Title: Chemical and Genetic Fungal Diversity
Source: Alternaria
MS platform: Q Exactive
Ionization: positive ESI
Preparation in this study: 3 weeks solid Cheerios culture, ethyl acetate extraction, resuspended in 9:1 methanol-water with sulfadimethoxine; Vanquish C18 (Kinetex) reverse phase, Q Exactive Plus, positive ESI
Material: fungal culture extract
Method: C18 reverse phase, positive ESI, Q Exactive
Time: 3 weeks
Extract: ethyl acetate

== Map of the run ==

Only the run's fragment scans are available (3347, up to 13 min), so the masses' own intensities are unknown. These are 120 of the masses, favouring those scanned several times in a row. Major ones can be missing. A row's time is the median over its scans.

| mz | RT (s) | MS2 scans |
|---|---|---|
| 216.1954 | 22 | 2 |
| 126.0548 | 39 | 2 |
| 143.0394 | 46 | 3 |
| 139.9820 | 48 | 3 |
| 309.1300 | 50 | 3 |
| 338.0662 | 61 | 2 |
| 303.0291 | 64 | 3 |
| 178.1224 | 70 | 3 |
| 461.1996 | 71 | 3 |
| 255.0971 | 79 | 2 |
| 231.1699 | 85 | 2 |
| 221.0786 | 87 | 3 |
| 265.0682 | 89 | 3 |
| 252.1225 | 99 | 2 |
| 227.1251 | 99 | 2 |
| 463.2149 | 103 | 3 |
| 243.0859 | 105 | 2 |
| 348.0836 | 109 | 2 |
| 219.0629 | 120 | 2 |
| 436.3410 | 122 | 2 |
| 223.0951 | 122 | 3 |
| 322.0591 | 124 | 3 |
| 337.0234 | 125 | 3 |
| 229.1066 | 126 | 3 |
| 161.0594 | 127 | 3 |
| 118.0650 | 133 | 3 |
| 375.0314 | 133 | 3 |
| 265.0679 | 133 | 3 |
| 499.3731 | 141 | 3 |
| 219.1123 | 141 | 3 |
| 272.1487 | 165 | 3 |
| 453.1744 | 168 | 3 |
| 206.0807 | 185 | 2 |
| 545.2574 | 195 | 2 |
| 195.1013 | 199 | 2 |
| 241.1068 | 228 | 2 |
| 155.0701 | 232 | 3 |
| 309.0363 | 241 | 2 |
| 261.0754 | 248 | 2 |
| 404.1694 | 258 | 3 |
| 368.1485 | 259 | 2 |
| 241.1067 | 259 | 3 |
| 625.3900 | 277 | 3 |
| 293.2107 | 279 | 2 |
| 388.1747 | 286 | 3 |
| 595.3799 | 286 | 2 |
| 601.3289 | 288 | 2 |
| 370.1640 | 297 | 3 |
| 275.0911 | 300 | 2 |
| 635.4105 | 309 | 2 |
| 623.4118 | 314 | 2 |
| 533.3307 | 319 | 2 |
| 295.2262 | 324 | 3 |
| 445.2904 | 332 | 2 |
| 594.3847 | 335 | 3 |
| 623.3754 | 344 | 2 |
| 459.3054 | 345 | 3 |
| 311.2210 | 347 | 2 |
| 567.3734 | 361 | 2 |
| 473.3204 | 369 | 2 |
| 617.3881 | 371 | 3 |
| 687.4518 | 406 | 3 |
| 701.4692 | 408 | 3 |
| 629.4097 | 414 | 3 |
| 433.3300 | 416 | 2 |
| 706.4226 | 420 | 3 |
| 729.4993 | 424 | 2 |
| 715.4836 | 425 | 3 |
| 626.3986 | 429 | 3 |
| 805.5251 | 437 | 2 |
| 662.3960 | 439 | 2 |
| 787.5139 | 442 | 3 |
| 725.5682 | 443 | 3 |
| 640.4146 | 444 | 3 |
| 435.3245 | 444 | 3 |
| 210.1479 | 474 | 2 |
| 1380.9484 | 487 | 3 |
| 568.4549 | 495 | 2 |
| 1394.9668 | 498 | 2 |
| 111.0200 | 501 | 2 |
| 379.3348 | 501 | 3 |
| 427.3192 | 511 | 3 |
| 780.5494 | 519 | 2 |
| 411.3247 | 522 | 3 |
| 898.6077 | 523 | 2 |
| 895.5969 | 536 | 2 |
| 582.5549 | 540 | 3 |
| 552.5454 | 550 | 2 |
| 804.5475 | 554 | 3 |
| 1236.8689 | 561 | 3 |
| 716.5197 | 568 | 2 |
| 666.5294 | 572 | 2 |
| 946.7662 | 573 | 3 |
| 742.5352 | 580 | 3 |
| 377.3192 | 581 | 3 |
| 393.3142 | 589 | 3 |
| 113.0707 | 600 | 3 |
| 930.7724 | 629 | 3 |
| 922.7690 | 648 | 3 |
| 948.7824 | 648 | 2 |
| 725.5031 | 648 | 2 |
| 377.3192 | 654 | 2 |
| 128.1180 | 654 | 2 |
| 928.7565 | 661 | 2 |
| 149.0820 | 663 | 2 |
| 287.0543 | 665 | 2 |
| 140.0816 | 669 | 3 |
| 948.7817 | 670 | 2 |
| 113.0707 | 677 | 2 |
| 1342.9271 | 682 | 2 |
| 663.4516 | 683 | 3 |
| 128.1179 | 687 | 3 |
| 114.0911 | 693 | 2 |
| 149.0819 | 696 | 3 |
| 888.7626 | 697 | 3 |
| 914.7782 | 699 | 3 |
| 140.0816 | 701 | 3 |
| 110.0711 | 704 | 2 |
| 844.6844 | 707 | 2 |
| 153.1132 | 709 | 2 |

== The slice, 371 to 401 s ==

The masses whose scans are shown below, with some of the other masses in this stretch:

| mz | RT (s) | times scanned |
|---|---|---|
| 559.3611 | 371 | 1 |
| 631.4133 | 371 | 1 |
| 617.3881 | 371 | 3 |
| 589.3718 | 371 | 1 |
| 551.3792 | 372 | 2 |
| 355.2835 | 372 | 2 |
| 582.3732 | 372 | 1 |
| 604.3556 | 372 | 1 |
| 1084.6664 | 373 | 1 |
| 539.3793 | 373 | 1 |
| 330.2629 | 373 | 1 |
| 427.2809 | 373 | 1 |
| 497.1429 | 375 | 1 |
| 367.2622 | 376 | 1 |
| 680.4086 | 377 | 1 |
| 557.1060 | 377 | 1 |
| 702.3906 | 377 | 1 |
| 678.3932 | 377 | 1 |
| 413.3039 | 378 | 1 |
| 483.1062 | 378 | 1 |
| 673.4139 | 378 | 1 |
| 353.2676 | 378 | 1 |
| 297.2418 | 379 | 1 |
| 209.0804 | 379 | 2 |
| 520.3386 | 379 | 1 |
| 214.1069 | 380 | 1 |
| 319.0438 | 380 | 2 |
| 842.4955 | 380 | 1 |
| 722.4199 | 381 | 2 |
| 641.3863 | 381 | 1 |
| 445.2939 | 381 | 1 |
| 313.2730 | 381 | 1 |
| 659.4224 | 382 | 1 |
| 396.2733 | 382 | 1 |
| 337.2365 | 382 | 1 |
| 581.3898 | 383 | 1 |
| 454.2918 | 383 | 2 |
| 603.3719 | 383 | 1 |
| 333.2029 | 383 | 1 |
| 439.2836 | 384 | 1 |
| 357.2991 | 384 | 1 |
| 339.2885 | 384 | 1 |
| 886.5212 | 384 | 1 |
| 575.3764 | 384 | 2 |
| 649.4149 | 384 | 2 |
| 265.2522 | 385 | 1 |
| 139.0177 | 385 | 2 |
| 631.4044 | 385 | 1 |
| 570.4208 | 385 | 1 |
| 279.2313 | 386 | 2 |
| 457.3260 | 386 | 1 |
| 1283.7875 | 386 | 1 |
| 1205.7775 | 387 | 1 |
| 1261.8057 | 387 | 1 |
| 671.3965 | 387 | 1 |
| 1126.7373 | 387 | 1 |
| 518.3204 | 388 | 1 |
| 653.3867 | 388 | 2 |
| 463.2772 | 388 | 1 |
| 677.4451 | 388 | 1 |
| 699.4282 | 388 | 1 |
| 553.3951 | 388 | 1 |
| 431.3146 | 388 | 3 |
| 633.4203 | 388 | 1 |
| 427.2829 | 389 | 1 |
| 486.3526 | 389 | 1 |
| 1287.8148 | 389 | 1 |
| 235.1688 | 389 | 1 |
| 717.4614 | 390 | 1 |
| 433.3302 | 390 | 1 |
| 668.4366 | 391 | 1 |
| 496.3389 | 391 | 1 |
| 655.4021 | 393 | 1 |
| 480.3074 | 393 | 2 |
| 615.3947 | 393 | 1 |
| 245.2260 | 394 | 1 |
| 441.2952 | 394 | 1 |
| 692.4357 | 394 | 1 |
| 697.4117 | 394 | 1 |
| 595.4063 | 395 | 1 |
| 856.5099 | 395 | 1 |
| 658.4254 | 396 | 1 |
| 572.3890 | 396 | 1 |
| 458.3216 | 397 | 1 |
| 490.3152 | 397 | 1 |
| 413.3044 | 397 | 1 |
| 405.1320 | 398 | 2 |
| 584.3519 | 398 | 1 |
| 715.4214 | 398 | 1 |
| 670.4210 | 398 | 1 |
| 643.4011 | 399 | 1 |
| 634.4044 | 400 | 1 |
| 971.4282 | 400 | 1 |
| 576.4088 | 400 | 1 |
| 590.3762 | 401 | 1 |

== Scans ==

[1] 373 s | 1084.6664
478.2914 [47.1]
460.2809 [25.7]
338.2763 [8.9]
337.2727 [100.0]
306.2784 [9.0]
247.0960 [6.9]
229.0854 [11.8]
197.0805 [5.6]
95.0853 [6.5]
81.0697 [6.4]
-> Small ions: 95.0853 C7H11+, 81.0697 C6H9+.

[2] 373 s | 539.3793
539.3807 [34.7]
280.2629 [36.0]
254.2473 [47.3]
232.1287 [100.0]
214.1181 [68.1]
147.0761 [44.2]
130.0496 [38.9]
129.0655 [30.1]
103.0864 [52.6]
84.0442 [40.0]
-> C28H51N4O6+; most likely C28H50N4O6 as [M+H]+. No structure assigned. (p = 0.76).
Peaks: 84.0442 C4H6NO+; 103.0864 C4H11N2O+; 129.0655 C5H9N2O2+; 130.0496 C5H8NO3+; 147.0761 C5H11N2O3+; 214.1181 C9H16N3O3+; 232.1287 C9H18N3O4+; 254.2473 C16H32NO+; 280.2629 C18H34NO+; 539.3807 precursor

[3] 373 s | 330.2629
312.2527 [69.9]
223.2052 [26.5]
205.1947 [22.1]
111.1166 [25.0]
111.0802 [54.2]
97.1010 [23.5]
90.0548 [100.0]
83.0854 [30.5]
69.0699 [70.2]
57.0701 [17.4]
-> C18H36NO4+; most likely C18H35NO4 as [M+H]+. No structure assigned. (p = 1.00). Class: Carboxylic acids and derivatives.
Peaks: 57.0701 C4H9+; 69.0699 C5H9+; 83.0854 C6H11+; 90.0548 C3H8NO2+; 97.1010 C7H13+; 111.0802 C7H11O+; 111.1166 C8H15+; 205.1947 C15H25+; 223.2052 C15H27O+; 312.2527 C18H34NO3+ (H2O lost)

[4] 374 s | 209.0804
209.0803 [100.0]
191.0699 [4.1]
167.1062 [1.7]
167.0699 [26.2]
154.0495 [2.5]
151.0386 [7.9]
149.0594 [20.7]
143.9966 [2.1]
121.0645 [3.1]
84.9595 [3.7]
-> Composition C11H13O4+; not identified further. (p = 1.00).
Peaks: 121.0645 C8H9O+ (C3H4O3 lost); 149.0594 C9H9O2+ (C2H4O2 lost); 151.0386 C8H7O3+ (C3H6O lost); 167.0699 C9H11O3+ (C2H2O lost); 191.0699 C11H11O3+ (H2O lost); 209.0803 precursor

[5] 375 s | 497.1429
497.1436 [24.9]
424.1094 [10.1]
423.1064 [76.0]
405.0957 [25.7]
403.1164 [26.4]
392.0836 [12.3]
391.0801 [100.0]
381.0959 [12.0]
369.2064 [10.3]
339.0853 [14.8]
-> Ion formula probably C26H25O10+. (p = 0.83).
Peaks: 339.0853 C19H15O6+; 381.0959 C21H17O7+; 391.0801 C22H15O7+; 403.1164 C24H19O6+ (C2H6O4 lost); 405.0957 C23H17O7+ (C3H8O3 lost); 423.1064 C23H19O8+ (C3H6O2 lost); 497.1436 precursor

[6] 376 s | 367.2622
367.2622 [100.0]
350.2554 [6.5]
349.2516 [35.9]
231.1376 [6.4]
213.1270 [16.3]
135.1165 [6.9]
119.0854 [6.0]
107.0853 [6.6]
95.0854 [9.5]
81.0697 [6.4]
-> Composition C25H35O2+; not identified further. (p = 1.00). Class: Prenol lipids.
Peaks: 81.0697 C6H9+; 95.0854 C7H11+; 107.0853 C8H11+; 119.0854 C9H11+; 135.1165 C10H15+; 213.1270 C15H17O+; 231.1376 C15H19O2+; 349.2516 C25H33O+ (H2O lost); 367.2622 precursor

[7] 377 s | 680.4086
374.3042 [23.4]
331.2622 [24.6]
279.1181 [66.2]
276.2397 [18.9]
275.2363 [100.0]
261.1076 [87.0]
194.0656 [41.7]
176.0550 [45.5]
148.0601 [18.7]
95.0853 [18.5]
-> Small ions: 95.0853 C7H11+. Candidate ion formulas, none certain: C35H58N3O10+, score 0.18.

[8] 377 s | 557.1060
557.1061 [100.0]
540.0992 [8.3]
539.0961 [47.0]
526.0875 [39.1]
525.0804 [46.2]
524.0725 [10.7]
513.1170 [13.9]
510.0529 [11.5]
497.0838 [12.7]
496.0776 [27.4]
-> Ion formula probably C30H21O11+. (p = 0.85).
Peaks: 496.0776 C28H16O9+•; 513.1170 C29H21O9+ (CO2 lost); 524.0725 C29H16O10+•; 525.0804 C29H17O10+ (CH4O lost); 526.0875 C29H18O10+•; 539.0961 C30H19O10+ (H2O lost); 557.1061 precursor

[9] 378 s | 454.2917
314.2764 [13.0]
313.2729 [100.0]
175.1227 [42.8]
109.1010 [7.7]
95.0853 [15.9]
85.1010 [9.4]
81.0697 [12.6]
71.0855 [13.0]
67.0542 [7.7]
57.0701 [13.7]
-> lysophosphatidylethanolamine; LPE 16:0; C21H44NO7P; [M+H]+. Branching and the place of the chain on the backbone are not determined.
Peaks: 57.0701 C4H9+; 67.0542 C5H7+; 71.0855 C5H11+; 81.0697 C6H9+; 85.1010 C6H13+; 95.0853 C7H11+; 109.1010 C8H13+; 313.2729 C19H37O3+

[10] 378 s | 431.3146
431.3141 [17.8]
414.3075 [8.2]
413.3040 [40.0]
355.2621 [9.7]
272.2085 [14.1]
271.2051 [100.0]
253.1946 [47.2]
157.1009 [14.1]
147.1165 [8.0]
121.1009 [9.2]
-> Level 3: related to the [M+H]+ ion of diosgenin, CC1CCC2(OC1)OC1CC3C4CC=C5CC(O)CCC5(C)C4CCC3(C)C1C2C, with +O (+15.9949 Da). Formula C27H42O4, [M+H]+. Reads as an extra oxygen (hydroxylated or oxidized form). The formula is firmer than the structure.
Peaks: 121.1009 C9H13+; 147.1165 C11H15+; 157.1009 C12H13+; 253.1946 C19H25+; 271.2051 C19H27O+; 431.3141 precursor

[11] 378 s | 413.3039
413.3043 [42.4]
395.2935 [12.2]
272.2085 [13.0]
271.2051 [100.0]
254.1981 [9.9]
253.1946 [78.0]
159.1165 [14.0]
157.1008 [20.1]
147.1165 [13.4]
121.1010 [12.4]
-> Composition C27H41O3+; not identified further. (p = 0.99). Class: Steroids and steroid derivatives.
Peaks: 121.1010 C9H13+; 147.1165 C11H15+; 157.1008 C12H13+; 159.1165 C12H15+; 253.1946 C19H25+; 271.2051 C19H27O+; 395.2935 C27H39O2+ (H2O lost); 413.3043 precursor

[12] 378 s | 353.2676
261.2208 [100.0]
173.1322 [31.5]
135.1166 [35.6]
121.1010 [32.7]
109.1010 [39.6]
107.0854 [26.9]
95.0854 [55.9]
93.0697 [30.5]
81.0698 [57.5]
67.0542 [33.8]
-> Lipid MG 18:3 (C21H36O4, [M+H]+); chains and positions are not fixed. (p = 0.93).
Peaks: 67.0542 C5H7+; 81.0698 C6H9+; 93.0697 C7H9+; 95.0854 C7H11+; 107.0854 C8H11+; 109.1010 C8H13+; 121.1010 C9H13+; 135.1166 C10H15+; 173.1322 C13H17+; 261.2208 C18H29O+ (C3H8O3 lost)

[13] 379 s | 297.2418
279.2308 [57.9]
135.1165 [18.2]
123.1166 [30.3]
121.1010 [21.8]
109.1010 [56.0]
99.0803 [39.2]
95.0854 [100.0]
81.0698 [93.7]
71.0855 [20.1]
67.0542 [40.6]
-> Composition C18H33O3+; not identified further. (p = 1.00).
Peaks: 67.0542 C5H7+; 71.0855 C5H11+; 81.0698 C6H9+; 95.0854 C7H11+; 99.0803 C6H11O+; 109.1010 C8H13+; 121.1010 C9H13+; 123.1166 C9H15+; 135.1165 C10H15+; 279.2308 C18H31O2+ (H2O lost)

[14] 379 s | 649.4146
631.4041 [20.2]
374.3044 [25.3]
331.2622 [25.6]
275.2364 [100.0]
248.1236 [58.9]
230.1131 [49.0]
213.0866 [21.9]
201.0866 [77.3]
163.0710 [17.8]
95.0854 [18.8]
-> C34H57N4O8+; most likely C34H56N4O8 as [M+H]+. No structure assigned. (p = 0.95).
Peaks: 95.0854 C7H11+; 163.0710 C5H11N2O4+; 201.0866 C8H13N2O4+; 213.0866 C9H13N2O4+; 230.1131 C9H16N3O4+; 248.1236 C9H18N3O5+; 275.2364 C19H31O+; 331.2622 C22H35O2+; 374.3044 C24H40NO2+; 631.4041 C34H55N4O7+ (H2O lost)

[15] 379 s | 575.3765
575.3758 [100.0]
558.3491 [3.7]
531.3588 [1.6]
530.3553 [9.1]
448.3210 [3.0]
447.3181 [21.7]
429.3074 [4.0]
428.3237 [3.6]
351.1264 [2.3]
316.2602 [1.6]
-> C29H52N4NaO6+; most likely C29H52N4O6 as [M+Na]+. No structure assigned. (p = 0.99).
Peaks: 316.2602 C19H35NNaO+; 351.1264 C13H20N4NaO6+; 428.3237 C24H43N3NaO2+; 530.3553 C28H49N3NaO5+ (CH3NO lost); 558.3491 C29H49N3NaO6+ (NH3 lost); 575.3758 precursor

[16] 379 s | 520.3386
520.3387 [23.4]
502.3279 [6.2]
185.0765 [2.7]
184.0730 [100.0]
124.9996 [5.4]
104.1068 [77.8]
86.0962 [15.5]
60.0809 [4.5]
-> Lipid: LPC 18:2 (C26H50NO7P, [M+H]+).
Peaks: 60.0809 C3H10N+; 86.0962 C5H12N+; 104.1068 C5H14NO+; 124.9996 C2H6O4P+; 184.0730 C5H15NO4P+; 502.3279 C26H49NO6P+ (H2O lost); 520.3387 precursor

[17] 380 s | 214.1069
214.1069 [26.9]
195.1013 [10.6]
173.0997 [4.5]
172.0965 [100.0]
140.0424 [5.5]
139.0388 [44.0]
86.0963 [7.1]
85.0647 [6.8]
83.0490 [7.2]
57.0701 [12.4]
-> Composition C10H16NO4+; not identified further. (p = 1.00).
Peaks: 57.0701 C4H9+; 83.0490 C5H7O+; 85.0647 C5H9O+; 86.0963 C5H12N+; 139.0388 C7H7O3+ (C3H9NO lost); 172.0965 C8H14NO3+ (C2H2O lost); 214.1069 precursor

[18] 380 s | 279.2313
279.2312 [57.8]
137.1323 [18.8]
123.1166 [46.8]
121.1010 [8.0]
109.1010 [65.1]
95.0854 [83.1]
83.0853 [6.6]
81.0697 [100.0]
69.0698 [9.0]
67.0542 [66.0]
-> Composition C18H31O2+; not identified further. (p = 1.00). Class: Fatty Acyls.
Peaks: 67.0542 C5H7+; 69.0698 C5H9+; 81.0697 C6H9+; 83.0853 C6H11+; 95.0854 C7H11+; 109.1010 C8H13+; 121.1010 C9H13+; 123.1166 C9H15+; 137.1323 C10H17+; 279.2312 precursor

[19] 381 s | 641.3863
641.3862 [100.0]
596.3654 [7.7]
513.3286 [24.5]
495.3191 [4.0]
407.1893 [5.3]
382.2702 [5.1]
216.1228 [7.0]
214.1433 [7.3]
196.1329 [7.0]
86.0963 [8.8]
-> C33H54N4NaO7+; most likely C33H54N4O7 as [M+Na]+. No structure assigned. (p = 0.93).
Peaks: 86.0963 C5H12N+; 196.1329 C11H18NO2+; 214.1433 C11H20NO3+; 216.1228 C10H18NO4+; 407.1893 C17H28N4NaO6+; 596.3654 C32H51N3NaO6+ (CH3NO lost); 641.3862 precursor

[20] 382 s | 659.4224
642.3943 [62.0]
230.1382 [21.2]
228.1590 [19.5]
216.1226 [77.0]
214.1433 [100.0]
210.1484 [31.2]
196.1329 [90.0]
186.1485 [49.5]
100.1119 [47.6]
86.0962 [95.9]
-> C32H59N4O10+; most likely C32H55N3O10 as [M+NH4]+. No structure assigned. (p = 0.98). Class: Peptidomimetics.
Peaks: 86.0962 C5H12N+; 100.1119 C6H14N+; 186.1485 C10H20NO2+; 196.1329 C11H18NO2+; 210.1484 C12H20NO2+; 214.1433 C11H20NO3+; 216.1226 C10H18NO4+; 228.1590 C12H22NO3+; 230.1382 C11H20NO4+; 642.3943 C32H56N3O10+ (NH3 lost)

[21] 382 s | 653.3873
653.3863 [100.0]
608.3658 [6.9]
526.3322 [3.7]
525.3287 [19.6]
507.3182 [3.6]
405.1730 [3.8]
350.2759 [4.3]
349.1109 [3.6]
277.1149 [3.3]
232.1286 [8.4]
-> C34H54N4NaO7+; most likely C34H54N4O7 as [M+Na]+. No structure assigned. (p = 0.94).
Peaks: 232.1286 C9H18N3O4+; 349.1109 C13H18N4NaO6+; 350.2759 C18H37N3NaO2+; 405.1730 C17H26N4NaO6+; 608.3658 C33H51N3NaO6+ (CH3NO lost); 653.3863 precursor

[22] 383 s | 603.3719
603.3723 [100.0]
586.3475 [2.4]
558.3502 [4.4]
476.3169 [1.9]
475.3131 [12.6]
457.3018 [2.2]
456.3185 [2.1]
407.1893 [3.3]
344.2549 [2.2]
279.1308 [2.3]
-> C30H52N4NaO7+; most likely C30H52N4O7 as [M+Na]+. No structure assigned. (p = 0.98).
Peaks: 279.1308 C12H20N2NaO4+; 407.1893 C17H28N4NaO6+; 456.3185 C25H43N3NaO3+; 558.3502 C29H49N3NaO6+ (CH3NO lost); 586.3475 C30H49N3NaO7+ (NH3 lost); 603.3723 precursor

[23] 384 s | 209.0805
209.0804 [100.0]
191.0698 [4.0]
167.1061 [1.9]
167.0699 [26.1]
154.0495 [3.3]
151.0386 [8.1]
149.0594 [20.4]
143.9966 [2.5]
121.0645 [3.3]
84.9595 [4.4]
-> Composition C11H13O4+; not identified further. (p = 1.00).
Peaks: 121.0645 C8H9O+ (C3H4O3 lost); 149.0594 C9H9O2+ (C2H4O2 lost); 151.0386 C8H7O3+ (C3H6O lost); 167.0699 C9H11O3+ (C2H2O lost); 191.0698 C11H11O3+ (H2O lost); 209.0804 precursor

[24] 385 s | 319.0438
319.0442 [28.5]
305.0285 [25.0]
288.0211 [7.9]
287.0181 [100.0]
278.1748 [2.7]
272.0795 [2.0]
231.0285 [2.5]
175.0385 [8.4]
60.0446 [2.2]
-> Composition C15H11O8+; not identified further. (p = 1.00).
Peaks: 175.0385 C10H7O3+; 305.0285 C14H9O8+ (CH2 lost); 319.0442 precursor

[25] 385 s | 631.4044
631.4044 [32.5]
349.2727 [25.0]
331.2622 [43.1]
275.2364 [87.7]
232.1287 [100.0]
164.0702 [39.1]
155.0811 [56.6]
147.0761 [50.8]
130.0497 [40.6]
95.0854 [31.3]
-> Appears at about the same time as scan 14, and together they fit one molecule, C34H56N4O8, as [M+H]+ there and [M+H-H2O]+ here. That would make the ion C34H55N4O7+.
Chance of each structure for C34H54N4O7 [M+H]+: C=C1NC(=O)C(C)C(CCC(C)C(=O)C=CC(C)=CCCC(C)CCCC)OC(=O)C(CCC(N)=O)NC(=O)C(C)CNC1=O (in silico) (0.13); something else (0.87)
Peaks: 95.0854 C7H11+; 130.0497 C5H8NO3+; 147.0761 C5H11N2O3+; 155.0811 C7H11N2O2+; 164.0702 C9H10NO2+; 232.1287 C9H18N3O4+; 275.2364 C19H31O+; 331.2622 C22H35O2+; 349.2727 C22H37O3+; 631.4044 precursor

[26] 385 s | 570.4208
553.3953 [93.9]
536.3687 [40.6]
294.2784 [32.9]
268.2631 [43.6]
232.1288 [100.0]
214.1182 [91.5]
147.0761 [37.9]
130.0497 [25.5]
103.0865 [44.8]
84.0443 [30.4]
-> Comes out with scan 15, and the two masses fit one molecule, C29H52N4O6, as [M+Na]+ there and [M+NH4]+ here. So this ion is probably C29H56N5O6+.
Peaks: 84.0443 C4H6NO+; 103.0865 C4H11N2O+; 130.0497 C5H8NO3+; 147.0761 C5H11N2O3+; 214.1182 C9H16N3O3+; 232.1288 C9H18N3O4+; 268.2631 C17H34NO+; 294.2784 C19H36NO+; 553.3953 C29H53N4O6+ (NH3 lost)

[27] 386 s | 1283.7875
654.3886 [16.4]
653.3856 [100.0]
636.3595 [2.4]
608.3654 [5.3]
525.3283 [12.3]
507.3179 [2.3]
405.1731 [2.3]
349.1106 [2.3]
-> Elutes with scan 21, and the two masses fit one molecule, C34H54N4O7, as [M+Na]+ there and [2M+Na]+ here. So this ion is probably C68H108N8NaO14+.

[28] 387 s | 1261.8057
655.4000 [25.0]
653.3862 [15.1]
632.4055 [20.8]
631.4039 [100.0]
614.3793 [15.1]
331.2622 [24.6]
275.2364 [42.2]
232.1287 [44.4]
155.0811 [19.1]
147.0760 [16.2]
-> Comes out with scan 21, and together they fit one molecule, C34H54N4O7, as [M+Na]+ there and [2M+H]+ here. The ion is then C68H109N8O14+.
Peaks: 147.0760 C5H11N2O3+; 155.0811 C7H11N2O2+; 232.1287 C9H18N3O4+; 275.2364 C19H31O+; 331.2622 C22H35O2+

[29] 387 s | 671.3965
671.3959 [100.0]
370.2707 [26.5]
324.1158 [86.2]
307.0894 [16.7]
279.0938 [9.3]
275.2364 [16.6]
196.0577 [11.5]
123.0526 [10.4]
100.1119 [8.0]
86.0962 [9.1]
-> Elutes with scan 14, and together they fit one molecule, C34H56N4O8, as [M+H]+ there and [M+Na]+ here. Going by this scan only: Small ions: 100.1119 C6H14N+, 86.0962 C5H12N+.

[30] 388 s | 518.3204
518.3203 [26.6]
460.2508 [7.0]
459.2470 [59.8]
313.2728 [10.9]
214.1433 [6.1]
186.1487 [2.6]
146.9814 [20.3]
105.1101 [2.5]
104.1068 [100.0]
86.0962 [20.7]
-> LPC 16:0, C24H50NO7P, [M+Na]+ (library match). Compound class: lysophosphatidylcholine.
Peaks: 86.0962 C5H12N+; 104.1068 C5H14NO+; 146.9814 C2H5NaO4P+; 313.2728 C19H37O3+; 459.2470 C21H41NaO7P+ (C3H9N lost); 518.3203 precursor

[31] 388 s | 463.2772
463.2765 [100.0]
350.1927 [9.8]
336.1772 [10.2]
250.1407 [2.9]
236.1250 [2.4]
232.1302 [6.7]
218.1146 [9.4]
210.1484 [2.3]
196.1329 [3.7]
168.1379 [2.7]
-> C23H40N2NaO6+; most likely C23H40N2O6 as [M+Na]+. No structure assigned. (p = 0.95). Class: Peptidomimetics.
Chance of each structure for C23H40N2O6 [M+Na]+: CCC(C)C1C(=O)OC(C(C)C)C(=O)OC(C(C)C)C(=O)N(C)C(C(C)C)C(=O)N1C (in silico) (0.11); CCC(C)C1C(=O)OC(C(C)C)C(=O)N(C)C(C(C)C)C(=O)OC(C(C)C)C(=O)N1C (in silico) (0.08); something else (0.81)
Peaks: 168.1379 C10H18NO+; 196.1329 C11H18NO2+; 210.1484 C12H20NO2+; 218.1146 C11H17NNaO2+; 232.1302 C12H19NNaO2+; 236.1250 C11H19NNaO3+; 250.1407 C12H21NNaO3+; 336.1772 C16H27NNaO5+; 350.1927 C17H29NNaO5+; 463.2765 precursor

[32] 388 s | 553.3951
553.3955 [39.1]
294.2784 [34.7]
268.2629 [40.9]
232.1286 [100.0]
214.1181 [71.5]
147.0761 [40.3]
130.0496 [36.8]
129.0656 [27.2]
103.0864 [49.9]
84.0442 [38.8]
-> Appears at about the same time as scan 15, and together they fit one molecule, C29H52N4O6, as [M+Na]+ there and [M+H]+ here. That would make the ion C29H53N4O6+.
Peaks: 84.0442 C4H6NO+; 103.0864 C4H11N2O+; 129.0656 C5H9N2O2+; 130.0496 C5H8NO3+; 147.0761 C5H11N2O3+; 214.1181 C9H16N3O3+; 232.1286 C9H18N3O4+; 268.2629 C17H34NO+; 294.2784 C19H36NO+; 553.3955 precursor

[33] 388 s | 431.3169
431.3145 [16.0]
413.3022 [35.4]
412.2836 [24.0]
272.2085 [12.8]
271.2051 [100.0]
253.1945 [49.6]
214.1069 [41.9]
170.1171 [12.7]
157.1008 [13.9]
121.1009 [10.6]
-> C27H43O4+; most likely C27H42O4 as [M+H]+. No structure assigned. (p = 0.97).
Peaks: 121.1009 C9H13+; 157.1008 C12H13+; 253.1945 C19H25+; 271.2051 C19H27O+; 431.3145 precursor

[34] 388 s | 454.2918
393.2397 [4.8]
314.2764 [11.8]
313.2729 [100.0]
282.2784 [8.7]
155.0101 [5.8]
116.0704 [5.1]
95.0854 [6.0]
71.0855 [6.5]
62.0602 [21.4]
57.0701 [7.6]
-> lysophosphatidylethanolamine; LPE 16:0; C21H44NO7P; [M+H]+.
Peaks: 57.0701 C4H9+; 62.0602 C2H8NO+; 71.0855 C5H11+; 95.0854 C7H11+; 116.0704 C5H10NO2+; 155.0101 C3H8O5P+; 282.2784 C18H36NO+; 313.2729 C19H37O3+; 393.2397 C19H38O6P+ (C2H7NO lost)

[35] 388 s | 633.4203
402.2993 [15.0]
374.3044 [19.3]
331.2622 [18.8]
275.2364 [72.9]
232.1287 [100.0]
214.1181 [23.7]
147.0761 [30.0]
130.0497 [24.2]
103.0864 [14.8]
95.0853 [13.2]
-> C34H57N4O7+; most likely C34H56N4O7 as [M+H]+. No structure assigned. (p = 0.97).
Peaks: 95.0853 C7H11+; 103.0864 C4H11N2O+; 130.0497 C5H8NO3+; 147.0761 C5H11N2O3+; 214.1181 C9H16N3O3+; 232.1287 C9H18N3O4+; 275.2364 C19H31O+; 331.2622 C22H35O2+; 374.3044 C24H40NO2+; 402.2993 C25H40NO3+

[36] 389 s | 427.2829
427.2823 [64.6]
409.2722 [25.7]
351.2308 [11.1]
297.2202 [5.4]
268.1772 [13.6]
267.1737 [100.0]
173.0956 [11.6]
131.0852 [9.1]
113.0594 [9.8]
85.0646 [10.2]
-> Composition C27H39O4+; not identified further. (p = 0.99). Class: Steroids and steroid derivatives.
Peaks: 85.0646 C5H9O+; 113.0594 C6H9O2+; 131.0852 C10H11+; 173.0956 C12H13O+; 267.1737 C19H23O+; 297.2202 C21H29O+; 351.2308 C24H31O2+ (C3H8O2 lost); 409.2722 C27H37O3+ (H2O lost); 427.2823 precursor

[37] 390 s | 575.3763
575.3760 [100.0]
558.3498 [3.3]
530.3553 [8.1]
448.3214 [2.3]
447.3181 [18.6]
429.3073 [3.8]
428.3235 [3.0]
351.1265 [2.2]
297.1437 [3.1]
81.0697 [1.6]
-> C29H52N4NaO6+; most likely C29H52N4O6 as [M+Na]+. No structure assigned. (p = 0.99).
Peaks: 81.0697 C6H9+; 297.1437 C14H21N2O5+; 351.1265 C13H20N4NaO6+; 428.3235 C24H43N3NaO2+; 530.3553 C28H49N3NaO5+ (CH3NO lost); 558.3498 C29H49N3NaO6+ (NH3 lost); 575.3760 precursor

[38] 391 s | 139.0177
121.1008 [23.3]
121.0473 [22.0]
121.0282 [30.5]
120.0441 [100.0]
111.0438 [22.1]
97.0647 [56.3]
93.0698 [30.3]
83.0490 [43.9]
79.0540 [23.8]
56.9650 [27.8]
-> Probably not a sample metabolite as such: calcium adduct ion, CaC4H7N2O+. A better scan would help confirm this. (p = 0.77)

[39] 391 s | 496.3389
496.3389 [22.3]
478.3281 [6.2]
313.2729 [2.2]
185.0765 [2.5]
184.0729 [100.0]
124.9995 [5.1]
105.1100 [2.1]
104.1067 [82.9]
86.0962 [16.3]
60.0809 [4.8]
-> Appears at about the same time as scan 30, and together they fit one molecule, C24H50NO7P, as [M+Na]+ there and [M+H]+ here. LPC 16:0, C24H50NO7P, [M+H]+; lysophosphatidylcholine by its class-specific fragments.
Peaks: 60.0809 C3H10N+; 86.0962 C5H12N+; 104.1067 C5H14NO+; 124.9995 C2H6O4P+; 184.0729 C5H15NO4P+; 478.3281 C24H49NO6P+ (H2O lost); 496.3389 precursor

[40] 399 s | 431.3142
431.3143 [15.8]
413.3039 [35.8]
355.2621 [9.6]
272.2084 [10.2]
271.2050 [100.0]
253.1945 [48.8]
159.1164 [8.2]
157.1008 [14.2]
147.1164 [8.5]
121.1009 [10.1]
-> Level 3: related to the [M+H]+ ion of diosgenin, CC1CCC2(OC1)OC1CC3C4CC=C5CC(O)CCC5(C)C4CCC3(C)C1C2C, with +O (+15.9949 Da). Likely C27H42O4, observed as [M+H]+. Probably an extra oxygen (hydroxylated or oxidized form); the site is not known. The scaffold is a hypothesis.
Peaks: 121.1009 C9H13+; 147.1164 C11H15+; 157.1008 C12H13+; 159.1164 C12H15+; 253.1945 C19H25+; 271.2050 C19H27O+; 431.3143 precursor

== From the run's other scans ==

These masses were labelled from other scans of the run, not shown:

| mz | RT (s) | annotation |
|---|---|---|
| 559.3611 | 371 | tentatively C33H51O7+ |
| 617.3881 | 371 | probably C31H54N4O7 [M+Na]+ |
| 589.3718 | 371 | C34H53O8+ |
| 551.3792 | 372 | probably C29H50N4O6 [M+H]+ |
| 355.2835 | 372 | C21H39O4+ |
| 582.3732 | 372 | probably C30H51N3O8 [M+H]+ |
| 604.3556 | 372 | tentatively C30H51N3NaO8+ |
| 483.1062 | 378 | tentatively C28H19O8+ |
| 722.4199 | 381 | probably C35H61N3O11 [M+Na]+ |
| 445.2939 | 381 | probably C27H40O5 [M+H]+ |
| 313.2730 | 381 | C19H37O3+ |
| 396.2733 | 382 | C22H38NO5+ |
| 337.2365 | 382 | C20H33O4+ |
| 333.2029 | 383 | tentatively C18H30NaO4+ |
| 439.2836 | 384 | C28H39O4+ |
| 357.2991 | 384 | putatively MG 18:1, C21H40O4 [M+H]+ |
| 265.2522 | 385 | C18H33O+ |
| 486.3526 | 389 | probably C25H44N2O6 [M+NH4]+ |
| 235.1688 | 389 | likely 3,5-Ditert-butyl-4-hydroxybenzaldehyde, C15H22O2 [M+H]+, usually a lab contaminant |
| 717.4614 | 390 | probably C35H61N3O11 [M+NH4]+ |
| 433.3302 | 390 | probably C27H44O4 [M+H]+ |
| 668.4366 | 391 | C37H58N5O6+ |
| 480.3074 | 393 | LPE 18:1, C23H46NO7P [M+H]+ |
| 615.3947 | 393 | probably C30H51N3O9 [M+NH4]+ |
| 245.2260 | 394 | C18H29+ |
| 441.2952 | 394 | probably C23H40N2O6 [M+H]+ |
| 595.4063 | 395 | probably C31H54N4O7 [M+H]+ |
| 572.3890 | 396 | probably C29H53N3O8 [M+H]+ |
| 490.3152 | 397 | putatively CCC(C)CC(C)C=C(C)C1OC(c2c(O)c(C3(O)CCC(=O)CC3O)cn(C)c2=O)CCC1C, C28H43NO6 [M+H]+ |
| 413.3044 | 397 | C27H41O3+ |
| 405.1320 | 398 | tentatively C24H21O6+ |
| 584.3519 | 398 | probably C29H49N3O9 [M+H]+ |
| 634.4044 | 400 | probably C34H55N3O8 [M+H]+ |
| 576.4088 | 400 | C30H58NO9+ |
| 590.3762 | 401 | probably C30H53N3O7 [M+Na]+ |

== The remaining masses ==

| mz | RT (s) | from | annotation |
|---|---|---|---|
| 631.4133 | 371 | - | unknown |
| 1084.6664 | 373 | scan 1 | unknown |
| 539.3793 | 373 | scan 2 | probably C28H50N4O6 [M+H]+ |
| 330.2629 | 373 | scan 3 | probably C18H35NO4 [M+H]+ |
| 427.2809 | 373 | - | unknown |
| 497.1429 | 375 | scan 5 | tentatively C26H25O10+ |
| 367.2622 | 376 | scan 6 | C25H35O2+ |
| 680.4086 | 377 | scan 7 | unknown |
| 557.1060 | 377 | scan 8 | tentatively C30H21O11+ |
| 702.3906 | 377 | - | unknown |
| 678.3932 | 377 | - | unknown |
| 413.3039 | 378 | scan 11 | C27H41O3+ |
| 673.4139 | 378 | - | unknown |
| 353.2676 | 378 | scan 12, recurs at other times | MG 18:3, C21H36O4 [M+H]+ (perhaps background, or a peak's tail) |
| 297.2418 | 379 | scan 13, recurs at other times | C18H33O3+ (perhaps background, or a peak's tail) |
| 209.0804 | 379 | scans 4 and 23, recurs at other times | C11H13O4+ (perhaps background, or a peak's tail) |
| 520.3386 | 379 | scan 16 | LPC 18:2, C26H50NO7P [M+H]+ |
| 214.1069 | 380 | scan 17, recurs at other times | C10H16NO4+ (perhaps background, or a peak's tail) |
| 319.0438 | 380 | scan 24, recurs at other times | C15H11O8+ (perhaps background, or a peak's tail) |
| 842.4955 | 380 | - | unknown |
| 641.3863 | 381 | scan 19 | probably C33H54N4O7 [M+Na]+ |
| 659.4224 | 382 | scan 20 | probably C32H55N3O10 [M+NH4]+ |
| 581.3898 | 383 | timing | probably [M+H]+ of the molecule that gives 603.3719 (C30H52N4O7) |
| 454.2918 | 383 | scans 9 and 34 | LPE 16:0, C21H44NO7P [M+H]+ |
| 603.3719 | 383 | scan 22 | probably C30H52N4O7 [M+Na]+ |
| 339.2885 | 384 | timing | probably [M+H-H2O]+ of the molecule that gives 357.2991 (putatively MG 18:1) |
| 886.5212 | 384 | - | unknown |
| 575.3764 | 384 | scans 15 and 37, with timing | probably [M+Na]+ of the molecule that gives 570.4208 (C29H52N4O6) |
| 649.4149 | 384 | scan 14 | probably C34H56N4O8 [M+H]+ |
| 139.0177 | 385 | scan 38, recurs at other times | probably a calcium adduct ion (perhaps background, or a peak's tail) |
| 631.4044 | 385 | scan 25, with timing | probably [M+H-H2O]+ of the molecule that gives 649.4149 (C34H56N4O8) |
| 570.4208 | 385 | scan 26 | probably C29H52N4O6 [M+NH4]+ |
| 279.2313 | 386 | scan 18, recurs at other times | C18H31O2+ (perhaps background, or a peak's tail) |
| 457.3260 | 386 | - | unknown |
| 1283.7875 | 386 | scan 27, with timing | probably [2M+Na]+ of the molecule that gives 1261.8057 (C34H54N4O7) |
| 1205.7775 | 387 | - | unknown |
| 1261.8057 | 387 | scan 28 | probably C34H54N4O7 [2M+H]+ |
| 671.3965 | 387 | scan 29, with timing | probably [M+Na]+ of the molecule that gives 649.4149 (C34H56N4O8) |
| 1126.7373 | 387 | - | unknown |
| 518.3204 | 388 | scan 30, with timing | probably [M+Na]+ of the molecule that gives 496.3389 (LPC 16:0) |
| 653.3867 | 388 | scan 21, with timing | probably [M+Na]+ of the molecule that gives 1261.8057 (C34H54N4O7) |
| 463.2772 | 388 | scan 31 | probably C23H40N2O6 [M+Na]+ |
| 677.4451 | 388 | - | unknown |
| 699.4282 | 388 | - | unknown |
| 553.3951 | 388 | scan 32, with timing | probably [M+H]+ of the molecule that gives 570.4208 (C29H52N4O6) |
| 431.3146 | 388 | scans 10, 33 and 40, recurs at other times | probably C27H42O4 [M+H]+ (perhaps background, or a peak's tail) |
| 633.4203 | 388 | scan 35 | probably C34H56N4O7 [M+H]+ |
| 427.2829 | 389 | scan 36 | C27H39O4+ |
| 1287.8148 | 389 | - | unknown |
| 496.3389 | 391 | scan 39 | LPC 16:0, C24H50NO7P [M+H]+ |
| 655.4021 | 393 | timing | probably [M+Na]+ of the molecule that gives 633.4203 (C34H56N4O7) |
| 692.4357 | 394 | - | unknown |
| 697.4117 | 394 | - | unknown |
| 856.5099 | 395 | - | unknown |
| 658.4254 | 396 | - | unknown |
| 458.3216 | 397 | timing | probably [M+NH4]+ of the molecule that gives 441.2952 (C23H40N2O6) |
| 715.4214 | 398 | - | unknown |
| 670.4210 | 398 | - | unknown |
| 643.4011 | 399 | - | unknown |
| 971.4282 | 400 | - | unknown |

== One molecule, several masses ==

- At 383 s, 2 masses probably come from one molecule, C30H52N4O7: 603.3719 [M+Na]+ and 581.3898 [M+H]+.
- At 384 s, 2 masses probably come from one molecule, putatively MG 18:1 (C21H40O4): 357.2991 [M+H]+ and 339.2885 [M+H-H2O]+.
- At 384 s, 3 masses probably come from one molecule, C34H56N4O8: 649.4149 [M+H]+, 671.3965 [M+Na]+ and 631.4044 [M+H-H2O]+.
- At 385 s, 3 masses probably come from one molecule, C29H52N4O6: 570.4208 [M+NH4]+, 553.3951 [M+H]+ and 575.3764 [M+Na]+.
- At 387 s, 3 masses probably come from one molecule, C34H54N4O7: 1261.8057 [2M+H]+, 653.3867 [M+Na]+ and 1283.7875 [2M+Na]+.
- At 388 s, 2 masses probably come from one molecule, C34H56N4O7: 633.4203 [M+H]+ and 655.4021 [M+Na]+.
- At 391 s, 2 masses probably come from one molecule, LPC 16:0 (C24H50NO7P): 496.3389 [M+H]+ and 518.3204 [M+Na]+.
- At 394 s, 2 masses probably come from one molecule, C23H40N2O6: 441.2952 [M+H]+ and 458.3216 [M+NH4]+.